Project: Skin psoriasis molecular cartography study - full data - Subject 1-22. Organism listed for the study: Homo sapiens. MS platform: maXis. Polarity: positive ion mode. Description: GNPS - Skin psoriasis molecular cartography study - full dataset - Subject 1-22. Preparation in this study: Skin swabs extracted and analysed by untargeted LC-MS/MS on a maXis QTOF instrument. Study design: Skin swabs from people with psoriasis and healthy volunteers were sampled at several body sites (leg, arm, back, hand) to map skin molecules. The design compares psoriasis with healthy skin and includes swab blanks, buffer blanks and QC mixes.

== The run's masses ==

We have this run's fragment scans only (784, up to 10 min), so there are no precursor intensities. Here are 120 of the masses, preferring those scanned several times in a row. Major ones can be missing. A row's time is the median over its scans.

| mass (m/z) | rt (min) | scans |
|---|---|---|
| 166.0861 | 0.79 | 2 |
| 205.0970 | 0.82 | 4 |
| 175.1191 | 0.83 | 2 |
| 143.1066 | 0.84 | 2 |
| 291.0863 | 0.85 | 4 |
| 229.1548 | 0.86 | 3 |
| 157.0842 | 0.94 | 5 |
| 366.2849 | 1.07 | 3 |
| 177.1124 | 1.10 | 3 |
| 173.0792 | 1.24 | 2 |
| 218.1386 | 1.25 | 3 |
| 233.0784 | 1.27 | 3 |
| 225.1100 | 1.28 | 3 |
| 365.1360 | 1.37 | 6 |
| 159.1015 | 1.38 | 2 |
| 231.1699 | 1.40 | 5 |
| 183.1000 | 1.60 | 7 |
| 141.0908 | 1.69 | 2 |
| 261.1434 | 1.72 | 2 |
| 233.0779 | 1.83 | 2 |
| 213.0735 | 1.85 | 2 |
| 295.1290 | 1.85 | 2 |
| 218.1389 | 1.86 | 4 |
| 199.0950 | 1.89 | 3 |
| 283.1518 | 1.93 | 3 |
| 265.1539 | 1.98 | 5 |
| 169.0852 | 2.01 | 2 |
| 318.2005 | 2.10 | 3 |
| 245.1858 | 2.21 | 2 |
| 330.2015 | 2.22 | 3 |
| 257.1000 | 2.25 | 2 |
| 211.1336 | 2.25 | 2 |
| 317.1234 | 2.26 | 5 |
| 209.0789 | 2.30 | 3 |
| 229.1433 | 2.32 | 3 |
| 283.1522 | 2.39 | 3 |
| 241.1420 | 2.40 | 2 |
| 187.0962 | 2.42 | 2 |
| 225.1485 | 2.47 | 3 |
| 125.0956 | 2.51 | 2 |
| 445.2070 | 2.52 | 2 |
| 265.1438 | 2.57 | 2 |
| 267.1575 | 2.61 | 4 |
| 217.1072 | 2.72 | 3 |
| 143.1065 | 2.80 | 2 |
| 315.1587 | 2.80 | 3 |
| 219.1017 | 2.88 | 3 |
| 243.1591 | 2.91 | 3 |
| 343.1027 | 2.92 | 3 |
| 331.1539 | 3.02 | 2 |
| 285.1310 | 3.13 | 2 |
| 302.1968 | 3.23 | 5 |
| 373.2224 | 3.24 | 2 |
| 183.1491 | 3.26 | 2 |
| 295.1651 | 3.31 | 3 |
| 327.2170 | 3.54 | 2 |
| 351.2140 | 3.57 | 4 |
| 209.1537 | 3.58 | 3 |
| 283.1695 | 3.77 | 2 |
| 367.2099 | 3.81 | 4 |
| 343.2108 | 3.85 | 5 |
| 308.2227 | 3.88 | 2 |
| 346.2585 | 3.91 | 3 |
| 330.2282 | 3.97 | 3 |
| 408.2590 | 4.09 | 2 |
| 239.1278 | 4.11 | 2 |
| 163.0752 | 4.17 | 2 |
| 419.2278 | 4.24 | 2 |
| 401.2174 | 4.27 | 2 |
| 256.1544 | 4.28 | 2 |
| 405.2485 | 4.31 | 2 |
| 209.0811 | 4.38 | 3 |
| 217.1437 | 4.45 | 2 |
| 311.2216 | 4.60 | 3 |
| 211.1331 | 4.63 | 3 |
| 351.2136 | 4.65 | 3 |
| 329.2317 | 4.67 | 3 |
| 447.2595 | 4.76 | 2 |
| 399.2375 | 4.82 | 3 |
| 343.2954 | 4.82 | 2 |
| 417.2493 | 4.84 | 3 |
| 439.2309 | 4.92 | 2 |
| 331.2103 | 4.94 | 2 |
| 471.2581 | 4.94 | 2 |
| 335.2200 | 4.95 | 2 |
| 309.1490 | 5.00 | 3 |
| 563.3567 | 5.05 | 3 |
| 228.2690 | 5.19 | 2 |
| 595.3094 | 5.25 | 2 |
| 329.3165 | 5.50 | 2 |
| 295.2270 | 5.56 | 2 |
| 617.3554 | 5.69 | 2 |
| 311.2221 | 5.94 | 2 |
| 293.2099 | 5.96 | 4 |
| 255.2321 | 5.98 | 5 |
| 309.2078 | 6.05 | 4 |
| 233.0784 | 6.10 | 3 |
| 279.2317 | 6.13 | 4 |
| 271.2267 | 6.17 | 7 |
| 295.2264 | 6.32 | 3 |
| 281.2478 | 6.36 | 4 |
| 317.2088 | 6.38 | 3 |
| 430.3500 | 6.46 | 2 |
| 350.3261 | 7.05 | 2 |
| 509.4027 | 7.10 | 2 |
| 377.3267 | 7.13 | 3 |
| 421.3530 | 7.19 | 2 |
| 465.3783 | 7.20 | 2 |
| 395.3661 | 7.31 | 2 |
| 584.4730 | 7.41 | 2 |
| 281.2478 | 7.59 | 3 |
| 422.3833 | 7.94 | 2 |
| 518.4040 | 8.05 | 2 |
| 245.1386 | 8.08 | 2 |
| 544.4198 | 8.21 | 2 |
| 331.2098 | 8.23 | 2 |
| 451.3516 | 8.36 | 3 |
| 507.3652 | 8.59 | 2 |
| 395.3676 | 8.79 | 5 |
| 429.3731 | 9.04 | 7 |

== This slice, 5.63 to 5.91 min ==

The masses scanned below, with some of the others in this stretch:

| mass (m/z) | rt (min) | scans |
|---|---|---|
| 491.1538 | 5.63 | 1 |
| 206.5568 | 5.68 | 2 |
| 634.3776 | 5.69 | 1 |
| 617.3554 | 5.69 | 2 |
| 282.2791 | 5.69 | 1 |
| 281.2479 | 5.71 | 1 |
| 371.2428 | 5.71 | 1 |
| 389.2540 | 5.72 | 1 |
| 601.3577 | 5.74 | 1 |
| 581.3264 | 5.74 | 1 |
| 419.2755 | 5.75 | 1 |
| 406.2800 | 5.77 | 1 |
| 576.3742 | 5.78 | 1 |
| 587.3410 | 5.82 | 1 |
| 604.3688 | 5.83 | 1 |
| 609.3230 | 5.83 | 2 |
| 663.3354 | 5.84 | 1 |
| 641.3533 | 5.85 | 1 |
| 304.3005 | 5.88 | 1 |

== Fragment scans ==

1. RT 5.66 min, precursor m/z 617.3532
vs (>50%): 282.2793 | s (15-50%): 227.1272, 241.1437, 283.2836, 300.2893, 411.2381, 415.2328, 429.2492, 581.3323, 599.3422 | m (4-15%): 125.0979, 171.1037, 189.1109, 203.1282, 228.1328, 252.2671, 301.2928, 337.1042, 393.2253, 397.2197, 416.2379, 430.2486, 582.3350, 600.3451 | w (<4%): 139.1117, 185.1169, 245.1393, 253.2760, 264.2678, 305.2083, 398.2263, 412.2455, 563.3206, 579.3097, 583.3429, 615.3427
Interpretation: Ion formula C31H53O12+; adduct and structure open. A better scan would help confirm this. Much of the strong signal is not assigned to this ion.

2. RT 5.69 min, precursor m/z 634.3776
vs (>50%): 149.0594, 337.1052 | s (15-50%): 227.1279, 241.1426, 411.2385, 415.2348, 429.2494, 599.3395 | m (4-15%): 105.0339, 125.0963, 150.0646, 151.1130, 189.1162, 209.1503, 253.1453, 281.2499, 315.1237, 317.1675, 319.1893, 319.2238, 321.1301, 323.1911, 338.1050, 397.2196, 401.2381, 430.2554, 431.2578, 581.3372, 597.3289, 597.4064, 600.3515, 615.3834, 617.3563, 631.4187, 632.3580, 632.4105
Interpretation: Tentative composition C31H56NO12+.
Fragment ions:
105.0339: C7H5O+
125.0963: C8H13O+
149.0594: C9H9O2+
227.1279: C12H19O4+
241.1426: C13H21O4+
253.1453: C17H19NO+•
315.1237: C18H19O5+
319.1893: C19H27O4+
337.1052: C20H17O5+
397.2196: C21H33O7+
401.2381: C17H37O10+
411.2385: C22H35O7+
415.2348: C21H35O8+
429.2494: C22H37O8+
599.3395: C31H51O11+
600.3515: C31H52O11+•
617.3563: C31H53O12+

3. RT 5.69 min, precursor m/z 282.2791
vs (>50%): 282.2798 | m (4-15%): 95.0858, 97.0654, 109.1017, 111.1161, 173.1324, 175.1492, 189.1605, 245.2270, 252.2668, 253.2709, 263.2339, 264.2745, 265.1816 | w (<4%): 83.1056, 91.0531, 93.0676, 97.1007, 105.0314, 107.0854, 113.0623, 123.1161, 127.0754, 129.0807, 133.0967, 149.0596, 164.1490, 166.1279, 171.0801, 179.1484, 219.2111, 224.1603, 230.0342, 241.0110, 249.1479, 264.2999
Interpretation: Tentative composition C18H36NO+.

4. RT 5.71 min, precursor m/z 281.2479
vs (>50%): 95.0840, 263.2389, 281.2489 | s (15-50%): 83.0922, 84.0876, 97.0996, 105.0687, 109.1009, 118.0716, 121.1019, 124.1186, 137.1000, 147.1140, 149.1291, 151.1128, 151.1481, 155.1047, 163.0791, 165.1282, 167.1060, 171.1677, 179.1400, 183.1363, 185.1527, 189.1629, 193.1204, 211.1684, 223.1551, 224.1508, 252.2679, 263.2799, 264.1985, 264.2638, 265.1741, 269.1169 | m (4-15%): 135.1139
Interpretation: Ion formula C18H33O2+; adduct and structure open. A better scan would help confirm this.

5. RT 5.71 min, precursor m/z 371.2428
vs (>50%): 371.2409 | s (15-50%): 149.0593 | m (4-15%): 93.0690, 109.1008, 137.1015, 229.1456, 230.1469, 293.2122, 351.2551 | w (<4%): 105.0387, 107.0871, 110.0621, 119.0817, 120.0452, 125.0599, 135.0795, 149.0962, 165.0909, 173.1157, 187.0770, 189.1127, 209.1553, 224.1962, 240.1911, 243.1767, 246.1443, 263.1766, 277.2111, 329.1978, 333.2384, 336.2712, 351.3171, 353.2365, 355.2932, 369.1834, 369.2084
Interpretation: Tentative composition C20H35O6+. This ion alone may not settle the call.

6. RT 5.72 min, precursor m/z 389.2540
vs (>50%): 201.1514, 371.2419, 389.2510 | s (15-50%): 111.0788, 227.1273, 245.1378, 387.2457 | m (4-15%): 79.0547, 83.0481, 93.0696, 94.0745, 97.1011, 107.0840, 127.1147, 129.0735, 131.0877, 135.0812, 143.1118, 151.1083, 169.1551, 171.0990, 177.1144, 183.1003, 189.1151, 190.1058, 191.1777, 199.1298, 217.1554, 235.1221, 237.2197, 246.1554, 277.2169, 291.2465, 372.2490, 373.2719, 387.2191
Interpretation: Ion formula C20H37O7+; adduct and structure open. A better scan would help confirm this.

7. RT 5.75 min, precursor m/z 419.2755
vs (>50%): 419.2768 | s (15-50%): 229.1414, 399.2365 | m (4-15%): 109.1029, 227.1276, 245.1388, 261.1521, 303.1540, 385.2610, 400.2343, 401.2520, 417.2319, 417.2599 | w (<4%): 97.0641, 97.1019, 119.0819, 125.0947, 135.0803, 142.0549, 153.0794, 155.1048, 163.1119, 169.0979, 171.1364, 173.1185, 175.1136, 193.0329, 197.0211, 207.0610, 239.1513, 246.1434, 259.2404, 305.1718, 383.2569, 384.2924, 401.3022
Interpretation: Low-mass fragments fit 97.1019 C7H13+. Formula: undetermined. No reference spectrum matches.

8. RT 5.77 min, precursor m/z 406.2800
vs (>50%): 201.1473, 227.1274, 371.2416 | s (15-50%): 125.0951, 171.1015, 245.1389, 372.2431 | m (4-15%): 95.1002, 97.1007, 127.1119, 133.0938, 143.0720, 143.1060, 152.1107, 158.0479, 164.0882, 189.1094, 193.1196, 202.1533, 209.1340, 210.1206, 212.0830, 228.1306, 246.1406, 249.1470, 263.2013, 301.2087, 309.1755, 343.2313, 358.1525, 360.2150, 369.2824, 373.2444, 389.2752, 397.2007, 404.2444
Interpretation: Tentative composition C20H40NO7+.
Fragment ions:
97.1007: C7H13+
125.0951: C8H13O+
127.1119: C8H15O+
143.1060: C8H15O2+
171.1015: C9H15O3+
201.1473: C11H21O3+
245.1389: C12H21O5+
263.2013: C17H27O2+
371.2416: C20H35O6+

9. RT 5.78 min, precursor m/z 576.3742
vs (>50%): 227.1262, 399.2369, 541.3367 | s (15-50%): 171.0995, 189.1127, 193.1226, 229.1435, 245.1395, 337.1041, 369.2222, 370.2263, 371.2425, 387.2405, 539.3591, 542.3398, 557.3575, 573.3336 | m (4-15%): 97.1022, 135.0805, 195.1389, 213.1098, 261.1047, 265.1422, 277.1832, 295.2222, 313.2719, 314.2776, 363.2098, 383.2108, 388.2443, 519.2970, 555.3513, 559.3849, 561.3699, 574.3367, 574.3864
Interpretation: Tentative composition C29H54NO10+.
Fragment ions:
97.1022: C7H13+
135.0805: C9H11O+
189.1127: C9H17O4+
193.1226: C12H17O2+
195.1389: C12H19O2+
227.1262: C12H19O4+
229.1435: C12H21O4+
245.1395: C12H21O5+
265.1422: C15H21O4+
277.1832: C20H23N+•
313.2719: C19H37O3+
371.2425: C20H35O6+
399.2369: C21H35O7+
541.3367: C29H49O9+
557.3575: C29H51NO9+•

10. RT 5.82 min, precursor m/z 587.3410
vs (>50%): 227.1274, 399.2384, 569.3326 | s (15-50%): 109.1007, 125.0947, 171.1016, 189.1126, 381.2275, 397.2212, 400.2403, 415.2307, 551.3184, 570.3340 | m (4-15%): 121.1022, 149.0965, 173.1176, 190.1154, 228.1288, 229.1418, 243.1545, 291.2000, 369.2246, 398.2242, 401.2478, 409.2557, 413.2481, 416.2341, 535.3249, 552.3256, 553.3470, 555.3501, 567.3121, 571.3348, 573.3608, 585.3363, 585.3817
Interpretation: Tentative composition C30H51O11+.
Fragment ions:
109.1007: C8H13+
121.1022: C9H13+
149.0965: C10H13O+
171.1016: C9H15O3+
173.1176: C9H17O3+
189.1126: C9H17O4+
227.1274: C12H19O4+
229.1418: C12H21O4+
369.2246: C20H33O6+
381.2275: C21H33O6+
397.2212: C21H33O7+
399.2384: C21H35O7+
409.2557: C23H37O6+
415.2307: C21H35O8+
551.3184: C30H47O9+
552.3256: C30H48O9+•
569.3326: C30H49O10+

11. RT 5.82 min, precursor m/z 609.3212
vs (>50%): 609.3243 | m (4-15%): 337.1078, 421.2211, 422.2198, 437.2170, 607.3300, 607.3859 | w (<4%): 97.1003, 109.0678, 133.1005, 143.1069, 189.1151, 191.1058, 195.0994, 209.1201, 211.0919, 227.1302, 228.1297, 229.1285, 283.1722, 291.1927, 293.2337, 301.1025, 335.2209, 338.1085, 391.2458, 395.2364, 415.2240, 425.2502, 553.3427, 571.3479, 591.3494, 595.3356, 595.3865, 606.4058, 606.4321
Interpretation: Tentative composition C30H50NaO11+. This ion alone may not settle the call.

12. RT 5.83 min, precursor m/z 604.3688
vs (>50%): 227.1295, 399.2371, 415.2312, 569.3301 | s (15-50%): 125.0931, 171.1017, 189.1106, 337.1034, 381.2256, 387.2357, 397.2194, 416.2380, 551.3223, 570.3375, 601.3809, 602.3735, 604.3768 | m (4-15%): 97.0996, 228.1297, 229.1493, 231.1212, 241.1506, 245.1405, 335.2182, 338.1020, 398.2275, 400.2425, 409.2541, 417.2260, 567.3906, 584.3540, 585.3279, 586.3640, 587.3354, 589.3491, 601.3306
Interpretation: Ion formula C30H54NO11+; adduct and structure open. Confidence 0.96.
Fragment ions:
171.1017: C9H15O3+
189.1106: C9H17O4+
227.1295: C15H17NO+•
231.1212: C11H19O5+
245.1405: C15H19NO2+•
381.2256: C21H33O6+
387.2357: C20H35O7+
397.2194: C21H33O7+
399.2371: C21H35O7+
415.2312: C21H35O8+
416.2380: C21H36O8+•
551.3223: C30H47O9+
569.3301: C30H49O10+
570.3375: C30H50O10+•

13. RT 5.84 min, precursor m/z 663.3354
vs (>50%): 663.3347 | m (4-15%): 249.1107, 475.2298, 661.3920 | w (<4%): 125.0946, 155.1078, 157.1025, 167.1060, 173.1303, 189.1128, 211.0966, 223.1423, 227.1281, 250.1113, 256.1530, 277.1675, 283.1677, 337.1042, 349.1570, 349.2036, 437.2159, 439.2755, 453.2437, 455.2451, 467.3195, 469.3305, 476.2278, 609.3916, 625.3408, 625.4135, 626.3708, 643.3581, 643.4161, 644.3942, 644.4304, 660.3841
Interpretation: Ion C33H52NaO12+, likely [M+Na]+ of C33H52O12; structure open. This ion alone may not settle the call. Confidence 0.82.
Fragment ions:
125.0946: C6H14NaO+
167.1060: C10H15O2+
189.1128: C9H17O4+
211.0966: C11H15O4+
227.1281: C12H19O4+
453.2437: C22H38NaO8+
455.2451: C20H39O11+
467.3195: C23H47O9+
476.2278: C22H36O11+•
663.3347: C33H52NaO12+ precursor

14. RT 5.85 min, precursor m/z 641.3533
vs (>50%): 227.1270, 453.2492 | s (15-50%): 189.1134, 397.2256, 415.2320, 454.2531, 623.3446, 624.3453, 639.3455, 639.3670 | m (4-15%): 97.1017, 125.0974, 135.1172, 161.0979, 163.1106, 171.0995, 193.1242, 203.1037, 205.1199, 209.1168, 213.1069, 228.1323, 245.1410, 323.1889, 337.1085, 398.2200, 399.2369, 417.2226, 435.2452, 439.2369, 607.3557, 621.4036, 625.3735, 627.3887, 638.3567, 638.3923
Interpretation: Elutes with scan 13, and the two masses fit one molecule, C33H52O12, as [M+Na]+ there and [M+H]+ here. That would make the ion C33H53O12+.
Fragment ions:
97.1017: C7H13+
135.1172: C10H15+
163.1106: C11H15O+
189.1134: C9H17O4+
209.1168: C12H17O3+
227.1270: C12H19O4+
337.1085: C20H17O5+
399.2369: C21H35O7+
415.2320: C21H35O8+
453.2492: C24H37O8+
623.3446: C33H51O11+
624.3453: C33H52O11+•

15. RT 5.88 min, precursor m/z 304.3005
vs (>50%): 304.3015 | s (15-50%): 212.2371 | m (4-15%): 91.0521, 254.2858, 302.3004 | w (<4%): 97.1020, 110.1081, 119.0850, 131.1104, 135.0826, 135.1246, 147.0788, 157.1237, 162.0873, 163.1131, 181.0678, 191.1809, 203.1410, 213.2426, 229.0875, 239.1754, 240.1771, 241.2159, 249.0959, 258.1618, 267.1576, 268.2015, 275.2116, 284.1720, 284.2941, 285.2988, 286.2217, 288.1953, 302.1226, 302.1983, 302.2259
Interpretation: Ion formula C21H38N+; adduct and structure open.

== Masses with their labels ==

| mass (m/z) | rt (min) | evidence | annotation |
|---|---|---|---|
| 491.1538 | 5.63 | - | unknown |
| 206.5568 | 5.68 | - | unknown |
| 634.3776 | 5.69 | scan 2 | tentatively C31H56NO12+ |
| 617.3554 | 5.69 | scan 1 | probably C31H53O12+ (the spectrum may be mixed) |
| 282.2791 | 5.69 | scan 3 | tentatively C18H36NO+ |
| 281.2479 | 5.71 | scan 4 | probably C18H33O2+ |
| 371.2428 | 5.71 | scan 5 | tentatively C20H35O6+ |
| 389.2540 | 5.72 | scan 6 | probably C20H37O7+ |
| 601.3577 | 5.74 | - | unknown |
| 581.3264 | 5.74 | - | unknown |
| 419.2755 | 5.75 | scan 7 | unknown |
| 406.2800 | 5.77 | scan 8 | tentatively C20H40NO7+ |
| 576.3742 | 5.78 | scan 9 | tentatively C29H54NO10+ |
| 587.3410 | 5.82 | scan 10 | tentatively C30H51O11+ |
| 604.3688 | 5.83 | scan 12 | C30H54NO11+ |
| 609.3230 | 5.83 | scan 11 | tentatively C30H50NaO11+ |
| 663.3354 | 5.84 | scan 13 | probably C33H52O12 [M+Na]+ |
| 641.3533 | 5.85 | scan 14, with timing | probably [M+H]+ of the molecule that gives 663.3354 (C33H52O12) |
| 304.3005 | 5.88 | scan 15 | probably C21H38N+ |

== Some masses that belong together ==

- At 5.84 min, 2 masses probably come from one molecule, C33H52O12: 663.3354 [M+Na]+ and 641.3533 [M+H]+.